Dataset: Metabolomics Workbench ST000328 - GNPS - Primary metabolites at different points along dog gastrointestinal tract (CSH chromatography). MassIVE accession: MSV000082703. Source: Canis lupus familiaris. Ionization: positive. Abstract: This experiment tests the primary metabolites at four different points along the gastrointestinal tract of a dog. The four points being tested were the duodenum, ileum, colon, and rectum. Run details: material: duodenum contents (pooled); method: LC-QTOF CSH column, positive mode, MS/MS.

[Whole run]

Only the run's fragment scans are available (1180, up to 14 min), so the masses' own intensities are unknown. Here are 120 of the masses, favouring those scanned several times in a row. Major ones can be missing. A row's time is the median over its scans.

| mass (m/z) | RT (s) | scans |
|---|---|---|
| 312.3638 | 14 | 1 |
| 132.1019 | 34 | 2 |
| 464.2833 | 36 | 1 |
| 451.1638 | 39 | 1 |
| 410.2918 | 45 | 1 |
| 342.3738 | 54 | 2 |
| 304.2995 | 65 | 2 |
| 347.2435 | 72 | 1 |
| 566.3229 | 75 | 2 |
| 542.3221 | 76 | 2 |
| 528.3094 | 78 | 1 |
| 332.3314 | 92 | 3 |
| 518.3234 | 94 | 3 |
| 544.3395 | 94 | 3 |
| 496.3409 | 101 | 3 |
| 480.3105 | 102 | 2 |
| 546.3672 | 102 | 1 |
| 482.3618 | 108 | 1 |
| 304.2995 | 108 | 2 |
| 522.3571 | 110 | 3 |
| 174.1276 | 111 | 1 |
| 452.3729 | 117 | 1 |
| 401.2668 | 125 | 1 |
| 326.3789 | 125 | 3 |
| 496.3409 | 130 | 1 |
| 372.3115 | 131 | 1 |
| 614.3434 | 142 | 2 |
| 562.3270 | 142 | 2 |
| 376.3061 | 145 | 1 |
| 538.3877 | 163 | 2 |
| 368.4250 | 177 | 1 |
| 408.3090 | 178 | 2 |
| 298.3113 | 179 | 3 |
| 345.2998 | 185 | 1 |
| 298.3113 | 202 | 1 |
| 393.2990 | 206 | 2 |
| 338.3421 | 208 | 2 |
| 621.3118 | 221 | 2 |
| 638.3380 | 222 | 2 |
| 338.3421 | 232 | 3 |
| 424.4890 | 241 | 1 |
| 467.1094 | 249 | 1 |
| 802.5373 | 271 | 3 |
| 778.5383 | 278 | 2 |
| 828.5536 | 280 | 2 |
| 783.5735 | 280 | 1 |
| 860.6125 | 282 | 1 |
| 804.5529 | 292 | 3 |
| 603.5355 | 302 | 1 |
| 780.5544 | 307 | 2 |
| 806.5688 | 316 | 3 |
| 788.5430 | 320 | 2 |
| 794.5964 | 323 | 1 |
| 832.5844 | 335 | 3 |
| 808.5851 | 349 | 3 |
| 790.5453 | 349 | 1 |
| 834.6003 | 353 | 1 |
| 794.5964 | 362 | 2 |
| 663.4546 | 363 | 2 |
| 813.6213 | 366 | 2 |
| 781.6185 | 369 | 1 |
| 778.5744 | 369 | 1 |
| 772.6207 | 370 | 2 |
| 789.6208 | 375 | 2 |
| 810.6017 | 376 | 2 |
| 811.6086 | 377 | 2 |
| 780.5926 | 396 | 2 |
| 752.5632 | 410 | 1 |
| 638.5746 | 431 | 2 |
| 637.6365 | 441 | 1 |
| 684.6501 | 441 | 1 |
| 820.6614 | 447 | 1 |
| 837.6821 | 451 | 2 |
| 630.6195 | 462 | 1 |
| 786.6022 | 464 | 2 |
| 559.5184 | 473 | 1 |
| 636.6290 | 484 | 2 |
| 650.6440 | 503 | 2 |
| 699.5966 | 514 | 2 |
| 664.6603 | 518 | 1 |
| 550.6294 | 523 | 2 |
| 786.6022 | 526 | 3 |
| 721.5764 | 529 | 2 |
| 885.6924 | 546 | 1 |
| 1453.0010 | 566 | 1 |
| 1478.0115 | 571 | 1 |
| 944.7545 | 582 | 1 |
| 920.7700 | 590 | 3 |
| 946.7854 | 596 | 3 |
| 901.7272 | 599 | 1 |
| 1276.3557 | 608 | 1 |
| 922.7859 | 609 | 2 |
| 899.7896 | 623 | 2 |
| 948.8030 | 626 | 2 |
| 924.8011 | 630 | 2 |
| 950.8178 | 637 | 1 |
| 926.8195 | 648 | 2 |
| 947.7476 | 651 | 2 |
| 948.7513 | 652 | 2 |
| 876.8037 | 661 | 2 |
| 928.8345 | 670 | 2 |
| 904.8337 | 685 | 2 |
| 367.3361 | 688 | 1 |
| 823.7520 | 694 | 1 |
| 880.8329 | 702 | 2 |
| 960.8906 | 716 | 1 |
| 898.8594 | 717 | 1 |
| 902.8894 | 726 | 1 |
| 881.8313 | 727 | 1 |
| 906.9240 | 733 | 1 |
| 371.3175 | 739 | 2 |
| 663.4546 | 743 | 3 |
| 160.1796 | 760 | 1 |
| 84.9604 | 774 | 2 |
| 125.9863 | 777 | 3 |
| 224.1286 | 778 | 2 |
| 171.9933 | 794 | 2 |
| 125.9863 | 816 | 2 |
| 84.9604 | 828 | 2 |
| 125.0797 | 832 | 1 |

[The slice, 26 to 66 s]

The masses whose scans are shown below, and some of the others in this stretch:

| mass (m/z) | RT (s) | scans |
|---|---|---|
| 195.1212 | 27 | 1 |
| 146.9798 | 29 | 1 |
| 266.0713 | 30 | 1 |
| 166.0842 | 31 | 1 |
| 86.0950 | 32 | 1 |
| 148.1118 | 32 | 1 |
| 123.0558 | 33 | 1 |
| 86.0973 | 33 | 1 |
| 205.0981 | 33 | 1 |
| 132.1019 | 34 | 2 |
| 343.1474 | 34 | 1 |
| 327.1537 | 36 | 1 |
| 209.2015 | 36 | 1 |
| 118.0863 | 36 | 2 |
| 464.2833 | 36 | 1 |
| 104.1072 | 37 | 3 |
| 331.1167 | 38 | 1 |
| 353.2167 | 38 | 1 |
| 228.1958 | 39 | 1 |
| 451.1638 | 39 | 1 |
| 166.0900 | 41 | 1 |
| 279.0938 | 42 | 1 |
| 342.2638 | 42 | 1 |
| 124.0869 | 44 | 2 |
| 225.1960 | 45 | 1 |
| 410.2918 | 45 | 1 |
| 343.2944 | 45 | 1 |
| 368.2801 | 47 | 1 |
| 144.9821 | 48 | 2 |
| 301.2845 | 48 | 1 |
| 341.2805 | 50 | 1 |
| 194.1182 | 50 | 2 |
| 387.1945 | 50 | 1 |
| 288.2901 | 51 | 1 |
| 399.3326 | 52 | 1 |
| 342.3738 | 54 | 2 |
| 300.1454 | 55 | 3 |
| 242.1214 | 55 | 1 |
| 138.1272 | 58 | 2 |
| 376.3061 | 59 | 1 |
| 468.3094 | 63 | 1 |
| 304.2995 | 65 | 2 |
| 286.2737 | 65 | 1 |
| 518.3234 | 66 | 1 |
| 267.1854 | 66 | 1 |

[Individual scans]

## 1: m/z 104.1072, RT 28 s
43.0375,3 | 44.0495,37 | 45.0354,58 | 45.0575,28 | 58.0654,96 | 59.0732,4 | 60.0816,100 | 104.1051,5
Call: Choline, C5H14NO, [M]+, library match (level 2). SMILES C[N+](C)(C)CCO.
Fragment ions:
  60.0816 C3H10N+ protonated trimethylamine
  58.0654 C3H8N+ dimethyliminium
  44.0495 C2H6N+ loss of C3H8O

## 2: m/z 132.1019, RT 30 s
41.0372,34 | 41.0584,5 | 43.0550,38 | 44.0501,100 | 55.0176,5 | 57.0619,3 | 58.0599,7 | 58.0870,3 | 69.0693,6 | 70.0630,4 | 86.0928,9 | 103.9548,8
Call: Likely formula C6H13NO2 ([M+H]+, ion C6H14NO2+). (p = 0.93). Class: Carboxylic acids and derivatives. This scan alone may not settle the call.
Fragment ions:
  69.0693 C5H9+ loss of CH5NO2
  55.0176 C3H3O+
  44.0501 C2H6N+ loss of C4H8O2
  43.0550 C3H7+ loss of C3H7NO2
Chance of each structure for C6H13NO2 [M+H]+:
  36% Leucine, CC(C)CC(N)C(=O)O
  18% Isoleucine, CCC(C)C(N)C(=O)O
  46% not listed

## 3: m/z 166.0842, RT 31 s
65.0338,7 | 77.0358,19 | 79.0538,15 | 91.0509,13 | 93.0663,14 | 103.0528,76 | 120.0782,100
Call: Neutral losses: CH2O2 to 120.0782, C2H5NO2 to 91.0509. Small ions: 79.0538 C6H7+. Ranked ion formulas (unconfirmed): C7H13NNaO2+, score 0.10. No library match.

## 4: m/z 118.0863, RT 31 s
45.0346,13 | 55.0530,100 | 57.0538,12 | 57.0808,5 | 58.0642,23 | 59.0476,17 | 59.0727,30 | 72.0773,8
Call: Ion formula C5H12NO2+; adduct and structure open. This scan alone may not settle the call.

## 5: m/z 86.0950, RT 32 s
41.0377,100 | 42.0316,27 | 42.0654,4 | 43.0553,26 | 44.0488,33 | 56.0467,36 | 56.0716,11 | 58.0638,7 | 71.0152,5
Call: Neutral losses: C3H6 to 44.0488, C2H7N to 41.0377. Small ions: 44.0488 C2H6N+, 41.0377 C3H5+. Formula: undetermined. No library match.

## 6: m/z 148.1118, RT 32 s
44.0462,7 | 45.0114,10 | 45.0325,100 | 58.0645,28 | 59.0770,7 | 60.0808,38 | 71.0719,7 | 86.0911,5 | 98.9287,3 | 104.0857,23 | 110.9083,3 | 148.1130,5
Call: Formula: undetermined. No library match.

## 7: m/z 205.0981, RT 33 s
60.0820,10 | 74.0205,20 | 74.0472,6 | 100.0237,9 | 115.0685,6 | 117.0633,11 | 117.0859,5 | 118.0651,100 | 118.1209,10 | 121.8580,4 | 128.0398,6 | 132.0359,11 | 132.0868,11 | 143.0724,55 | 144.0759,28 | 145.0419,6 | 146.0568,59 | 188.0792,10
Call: [M+H]+ of C11H12N2O2; best candidate, uncertain: Tryptophan, NC(Cc1c[nH]c2ccccc12)C(=O)O. (p = 0.58).
Fragment ions:
  143.0724 C10H9N+•
  118.0651 C8H8N+ loss of C3H5NO2
Chance of each structure for C11H12N2O2 [M+H]+:
  58% Tryptophan, NC(Cc1c[nH]c2ccccc12)C(=O)O
  42% not listed

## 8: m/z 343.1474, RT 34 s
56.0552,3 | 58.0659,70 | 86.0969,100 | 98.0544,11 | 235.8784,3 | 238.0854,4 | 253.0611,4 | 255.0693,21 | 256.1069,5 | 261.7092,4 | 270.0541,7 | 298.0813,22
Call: Best ion formula, uncertain: C19H23N2O2S+. (p = 0.68). Class: Benzothiazines.
Fragment ions:
  238.0854 C15H12NO2+
  86.0969 C5H12N+
  58.0659 C3H8N+
Chance of each structure for C19H22N2O2S [M+H]+:
  8% CN(C)CCCN1c2ccccc2Sc2ccc(C(=O)CO)cc21 (in silico)
  3% CC(=O)c1ccc2c(c1)N(CCCN(C)C)c1ccc(O)cc1S2
  3% CC(=O)c1ccc2c(c1)N(CCCN(C)C)c1ccccc1S2=O (in silico)
  3% CC(=O)c1cc2c(cc1O)Sc1ccccc1N2CCCN(C)C (in silico)
  83% not listed

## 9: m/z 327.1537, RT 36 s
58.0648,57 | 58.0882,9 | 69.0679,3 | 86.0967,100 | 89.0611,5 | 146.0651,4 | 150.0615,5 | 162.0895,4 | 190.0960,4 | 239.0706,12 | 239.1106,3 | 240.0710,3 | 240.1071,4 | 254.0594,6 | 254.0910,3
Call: Small ions: 86.0967 C5H12N+, 58.0648 C3H8N+. Formula: undetermined. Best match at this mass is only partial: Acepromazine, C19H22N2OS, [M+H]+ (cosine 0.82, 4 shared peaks).

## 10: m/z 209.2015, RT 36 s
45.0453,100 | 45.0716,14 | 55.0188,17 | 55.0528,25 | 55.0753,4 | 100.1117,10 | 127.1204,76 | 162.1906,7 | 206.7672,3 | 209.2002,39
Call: Best ion formula, uncertain: C13H25N2+. The call may need more than this one scan.

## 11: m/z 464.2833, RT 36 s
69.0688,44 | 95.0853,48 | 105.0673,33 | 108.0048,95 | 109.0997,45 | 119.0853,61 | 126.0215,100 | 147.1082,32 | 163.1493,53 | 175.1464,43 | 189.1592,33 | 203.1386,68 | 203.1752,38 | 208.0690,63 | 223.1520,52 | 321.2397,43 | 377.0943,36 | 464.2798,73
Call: Best ion formula, uncertain: C26H42NO4S+.

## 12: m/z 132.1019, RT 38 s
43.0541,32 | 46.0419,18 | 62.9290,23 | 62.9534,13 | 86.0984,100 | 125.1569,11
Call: Ion formula C6H14NO2+; adduct and structure open.

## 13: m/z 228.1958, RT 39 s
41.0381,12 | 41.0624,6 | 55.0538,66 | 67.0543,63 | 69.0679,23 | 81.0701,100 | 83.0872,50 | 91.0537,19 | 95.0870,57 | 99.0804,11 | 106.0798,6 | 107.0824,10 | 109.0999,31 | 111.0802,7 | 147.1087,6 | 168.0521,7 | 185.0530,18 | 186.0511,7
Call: Ion formula C13H26NO2+; adduct and structure open. This scan alone may not settle the call. (p = 0.96).
Fragment ions:
  111.0802 C7H11O+
  99.0804 C6H11O+
  91.0537 C7H7+
  81.0701 C6H9+
  67.0543 C5H7+
  55.0538 C4H7+
  41.0381 C3H5+

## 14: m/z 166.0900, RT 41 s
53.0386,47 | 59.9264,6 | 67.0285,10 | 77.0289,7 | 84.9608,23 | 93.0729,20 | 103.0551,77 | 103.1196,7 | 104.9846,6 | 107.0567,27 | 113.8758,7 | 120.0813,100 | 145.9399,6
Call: Formula: undetermined. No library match.

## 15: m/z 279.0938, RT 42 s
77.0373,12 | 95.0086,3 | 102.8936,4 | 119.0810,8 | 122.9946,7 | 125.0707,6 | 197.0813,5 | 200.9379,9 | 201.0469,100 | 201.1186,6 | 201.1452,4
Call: Neutral losses: C6H6 to 201.0469. Small ions: 119.0810 C4H11N2O2+. Formula: undetermined. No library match.

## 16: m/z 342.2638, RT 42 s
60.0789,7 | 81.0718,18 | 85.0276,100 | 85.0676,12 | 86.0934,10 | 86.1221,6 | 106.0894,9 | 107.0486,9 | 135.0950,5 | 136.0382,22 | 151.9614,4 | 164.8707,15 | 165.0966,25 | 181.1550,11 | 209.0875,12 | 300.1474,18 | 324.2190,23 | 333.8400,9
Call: Best ion formula, uncertain: C19H36NO4+. Much of the strong signal is not assigned to this ion.

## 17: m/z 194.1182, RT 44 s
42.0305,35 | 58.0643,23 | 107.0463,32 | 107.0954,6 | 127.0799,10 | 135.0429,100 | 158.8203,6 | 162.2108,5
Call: Best ion formula, uncertain: C11H16NO2+. The call may need more than this one scan.

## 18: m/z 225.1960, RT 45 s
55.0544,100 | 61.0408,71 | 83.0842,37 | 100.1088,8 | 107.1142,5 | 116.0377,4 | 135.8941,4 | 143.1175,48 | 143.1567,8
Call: C13H24N2O, seen as [M+H]+. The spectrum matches Dicyclohexylurea, O=C(NC1CCCCC1)NC1CCCCC1 (MSI level 2).
Fragment ions:
  143.1175 C7H15N2O+ from *NC(=O)NC1CCCCC1
  55.0544 C4H7+

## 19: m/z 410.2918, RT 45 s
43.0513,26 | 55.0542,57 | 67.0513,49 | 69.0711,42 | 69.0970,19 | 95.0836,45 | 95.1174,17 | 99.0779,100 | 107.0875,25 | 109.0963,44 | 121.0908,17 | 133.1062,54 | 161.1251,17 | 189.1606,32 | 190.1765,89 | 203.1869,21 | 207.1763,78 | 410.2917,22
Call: Small ions: 55.0542 C4H7+. Formula: undetermined. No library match.

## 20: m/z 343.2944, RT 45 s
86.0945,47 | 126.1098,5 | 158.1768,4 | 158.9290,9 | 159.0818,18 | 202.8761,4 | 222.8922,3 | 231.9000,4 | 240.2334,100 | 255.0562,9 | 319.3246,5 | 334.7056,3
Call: Best ion formula, uncertain: C19H39N2O3+. (p = 0.56).
Fragment ions:
  240.2334 C15H30NO+

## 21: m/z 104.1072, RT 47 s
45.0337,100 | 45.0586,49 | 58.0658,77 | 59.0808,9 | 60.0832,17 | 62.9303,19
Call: [M]+ of C5H14NO; a weak lead is Choline, C[N+](C)(C)CCO or something close to it. (p = 0.57).
Fragment ions:
  58.0658 C3H8N+ loss of C2H6O
  45.0337 C2H5O+ loss of C3H9N
Chance of each structure for C5H14NO [M]+:
  38% Choline, C[N+](C)(C)CCO
  3% 1-hydroxyethyl(trimethyl)azanium, CC(O)[N+](C)(C)C
  59% not listed

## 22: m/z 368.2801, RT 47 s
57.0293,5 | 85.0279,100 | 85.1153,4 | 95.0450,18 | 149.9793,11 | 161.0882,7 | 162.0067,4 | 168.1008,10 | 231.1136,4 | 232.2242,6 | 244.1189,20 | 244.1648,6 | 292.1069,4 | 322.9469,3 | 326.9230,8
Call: Best ion formula, uncertain: C21H38NO4+. (p = 0.80). Class: Fatty Acyls.
Fragment ions:
  85.0279 C4H5O2+

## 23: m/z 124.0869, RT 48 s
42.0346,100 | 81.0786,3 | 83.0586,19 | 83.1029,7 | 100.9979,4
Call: [M+H]+ of C6H9N3; best candidate, uncertain: 3,3'-Iminobispropanenitrile, N#CCCNCCC#N. (p = 0.68). Class: Organonitrogen compounds.
Fragment ions:
  42.0346 C2H4N+ loss of C4H6N2
Chance of each structure for C6H9N3 [M+H]+:
  68% 3,3'-Iminobispropanenitrile, N#CCCNCCC#N
  9% 2,5-dimethylpyrimidin-4-amine, Cc1ncc(C)c(N)n1
  23% not listed

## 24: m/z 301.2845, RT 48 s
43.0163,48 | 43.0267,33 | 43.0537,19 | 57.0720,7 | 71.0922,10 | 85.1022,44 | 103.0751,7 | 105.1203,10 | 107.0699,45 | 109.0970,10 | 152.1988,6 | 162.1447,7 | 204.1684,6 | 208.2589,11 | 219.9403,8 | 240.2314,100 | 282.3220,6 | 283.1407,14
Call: Likely formula C17H36N2O2 ([M+H]+, ion C17H37N2O2+). (p = 0.71).
Fragment ions:
  240.2314 C15H30NO+ loss of C2H7NO
  103.0751 C5H11O2+
  85.1022 C6H13+
  43.0537 C3H7+
Chance of each structure for C17H36N2O2 [M+H]+:
  39% lauramidopropyl dimethylamine oxide, CCCCCCCCCCCC(=O)NCCC[N+](C)(C)[O-]
  61% not listed

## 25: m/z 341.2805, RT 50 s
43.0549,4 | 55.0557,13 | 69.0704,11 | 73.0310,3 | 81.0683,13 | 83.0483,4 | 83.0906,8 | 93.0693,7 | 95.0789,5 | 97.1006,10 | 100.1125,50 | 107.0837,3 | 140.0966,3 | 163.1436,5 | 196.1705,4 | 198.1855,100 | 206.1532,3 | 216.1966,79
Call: Level 3: C19H36N2O3 | [M+H]+ | CUDA (internal standard) or isomer | O=C(O)CCCCCCCCCCCNC(=O)NC1CCCCC1 The spectrum does not place double bonds or branches.
Fragment ions:
  216.1966 C12H26NO2+
  198.1855 C12H24NO+
  196.1705 C12H22NO+
  163.1436 C7H19N2O2+
  100.1125 C6H14N+
  97.1006 C7H13+
  93.0693 C7H9+
  83.0483 C5H7O+
  69.0704 C5H9+
  43.0549 C3H7+

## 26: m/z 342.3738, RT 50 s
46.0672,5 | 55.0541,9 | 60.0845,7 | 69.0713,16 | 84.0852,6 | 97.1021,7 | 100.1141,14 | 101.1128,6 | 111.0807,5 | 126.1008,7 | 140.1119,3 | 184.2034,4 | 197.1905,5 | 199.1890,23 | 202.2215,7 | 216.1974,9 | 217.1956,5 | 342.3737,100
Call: Best ion formula, uncertain: C22H48NO+. The call may need more than this one scan.

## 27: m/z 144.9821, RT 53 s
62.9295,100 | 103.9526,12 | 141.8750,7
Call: Best ion formula, uncertain: C2H7ClO3P+. Much of the strong signal is not assigned to this ion.

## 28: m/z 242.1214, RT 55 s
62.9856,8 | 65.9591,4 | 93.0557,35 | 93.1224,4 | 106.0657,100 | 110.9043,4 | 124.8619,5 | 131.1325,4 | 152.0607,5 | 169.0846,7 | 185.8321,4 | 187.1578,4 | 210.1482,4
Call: Likely formula C12H19NO2S ([M+H]+, ion C12H20NO2S+). (p = 0.71). Class: Benzene and substituted derivatives.
Fragment ions:
  106.0657 C7H8N+

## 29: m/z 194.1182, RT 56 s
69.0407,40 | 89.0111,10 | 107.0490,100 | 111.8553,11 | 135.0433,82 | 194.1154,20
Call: Ion formula C11H16NO2+; adduct and structure open. (p = 0.98).
Fragment ions:
  194.1154 C11H16NO2+ (precursor)
  135.0433 C8H7O2+ loss of C3H9N
  107.0490 C7H7O+ loss of C4H9NO

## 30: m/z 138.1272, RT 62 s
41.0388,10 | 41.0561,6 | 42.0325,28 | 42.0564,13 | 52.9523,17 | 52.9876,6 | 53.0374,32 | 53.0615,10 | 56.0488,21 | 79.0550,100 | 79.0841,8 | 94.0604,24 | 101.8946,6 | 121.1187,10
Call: Small ions: 79.0550 C6H7+, 56.0488 C3H6N+, 41.0388 C3H5+. Formula: undetermined. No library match.

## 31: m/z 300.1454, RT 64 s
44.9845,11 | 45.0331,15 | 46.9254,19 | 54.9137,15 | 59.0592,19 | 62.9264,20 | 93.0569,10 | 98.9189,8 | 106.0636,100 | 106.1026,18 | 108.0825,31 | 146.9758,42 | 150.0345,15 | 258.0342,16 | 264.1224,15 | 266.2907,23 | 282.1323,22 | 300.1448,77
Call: Best ion formula, uncertain: C14H22NO6+. The call may need more than this one scan.

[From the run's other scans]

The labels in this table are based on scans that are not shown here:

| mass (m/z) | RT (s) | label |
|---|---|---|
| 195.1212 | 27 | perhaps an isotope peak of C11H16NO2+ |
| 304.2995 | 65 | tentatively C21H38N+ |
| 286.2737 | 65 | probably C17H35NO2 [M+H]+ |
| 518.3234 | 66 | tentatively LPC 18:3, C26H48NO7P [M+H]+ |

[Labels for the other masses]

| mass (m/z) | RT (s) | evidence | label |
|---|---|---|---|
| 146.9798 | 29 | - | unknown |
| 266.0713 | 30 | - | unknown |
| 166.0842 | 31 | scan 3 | unknown |
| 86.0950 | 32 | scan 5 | unknown |
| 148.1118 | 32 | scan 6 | unknown |
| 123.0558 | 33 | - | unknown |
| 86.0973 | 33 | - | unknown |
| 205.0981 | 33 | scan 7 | tentatively Tryptophan, C11H12N2O2 [M+H]+ |
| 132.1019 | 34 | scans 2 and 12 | probably C6H13NO2 [M+H]+ |
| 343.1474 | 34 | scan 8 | tentatively C19H23N2O2S+ |
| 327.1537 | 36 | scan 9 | unknown |
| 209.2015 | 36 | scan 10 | tentatively C13H25N2+ |
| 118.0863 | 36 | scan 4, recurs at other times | probably C5H12NO2+ (perhaps background, or a peak's tail) |
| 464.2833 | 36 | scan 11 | tentatively C26H42NO4S+ |
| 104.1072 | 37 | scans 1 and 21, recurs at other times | putatively Choline, C5H14NO [M]+ (perhaps background, or a peak's tail) |
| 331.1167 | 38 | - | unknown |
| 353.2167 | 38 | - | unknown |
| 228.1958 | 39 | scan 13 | probably C13H26NO2+ |
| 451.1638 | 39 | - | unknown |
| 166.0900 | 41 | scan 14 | unknown |
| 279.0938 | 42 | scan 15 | unknown |
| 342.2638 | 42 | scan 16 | tentatively C19H36NO4+ (the spectrum may be mixed) |
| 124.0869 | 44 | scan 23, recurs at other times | tentatively 3,3'-Iminobispropanenitrile, C6H9N3 [M+H]+ (perhaps background, or a peak's tail) |
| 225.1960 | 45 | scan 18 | putatively Dicyclohexylurea, C13H24N2O [M+H]+, usually a lab contaminant |
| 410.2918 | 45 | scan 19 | unknown |
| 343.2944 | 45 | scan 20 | tentatively C19H39N2O3+ |
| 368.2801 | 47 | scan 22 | tentatively C21H38NO4+ |
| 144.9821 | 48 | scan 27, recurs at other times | tentatively C2H7ClO3P+ (the spectrum may be mixed) (perhaps background, or a peak's tail) |
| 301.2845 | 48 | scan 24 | probably C17H36N2O2 [M+H]+ |
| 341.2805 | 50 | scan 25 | tentatively CUDA (internal standard) or an isomer, C19H36N2O3 [M+H]+, often an added standard |
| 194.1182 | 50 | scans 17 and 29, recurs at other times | tentatively C11H16NO2+ (perhaps background, or a peak's tail) |
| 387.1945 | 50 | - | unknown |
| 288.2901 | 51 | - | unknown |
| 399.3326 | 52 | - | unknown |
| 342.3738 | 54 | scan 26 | tentatively C22H48NO+ |
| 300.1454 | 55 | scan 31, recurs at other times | tentatively C14H22NO6+ (perhaps background, or a peak's tail) |
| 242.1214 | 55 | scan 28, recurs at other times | probably C12H19NO2S [M+H]+ (perhaps background, or a peak's tail) |
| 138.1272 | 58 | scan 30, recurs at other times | unknown (perhaps background, or a peak's tail) |
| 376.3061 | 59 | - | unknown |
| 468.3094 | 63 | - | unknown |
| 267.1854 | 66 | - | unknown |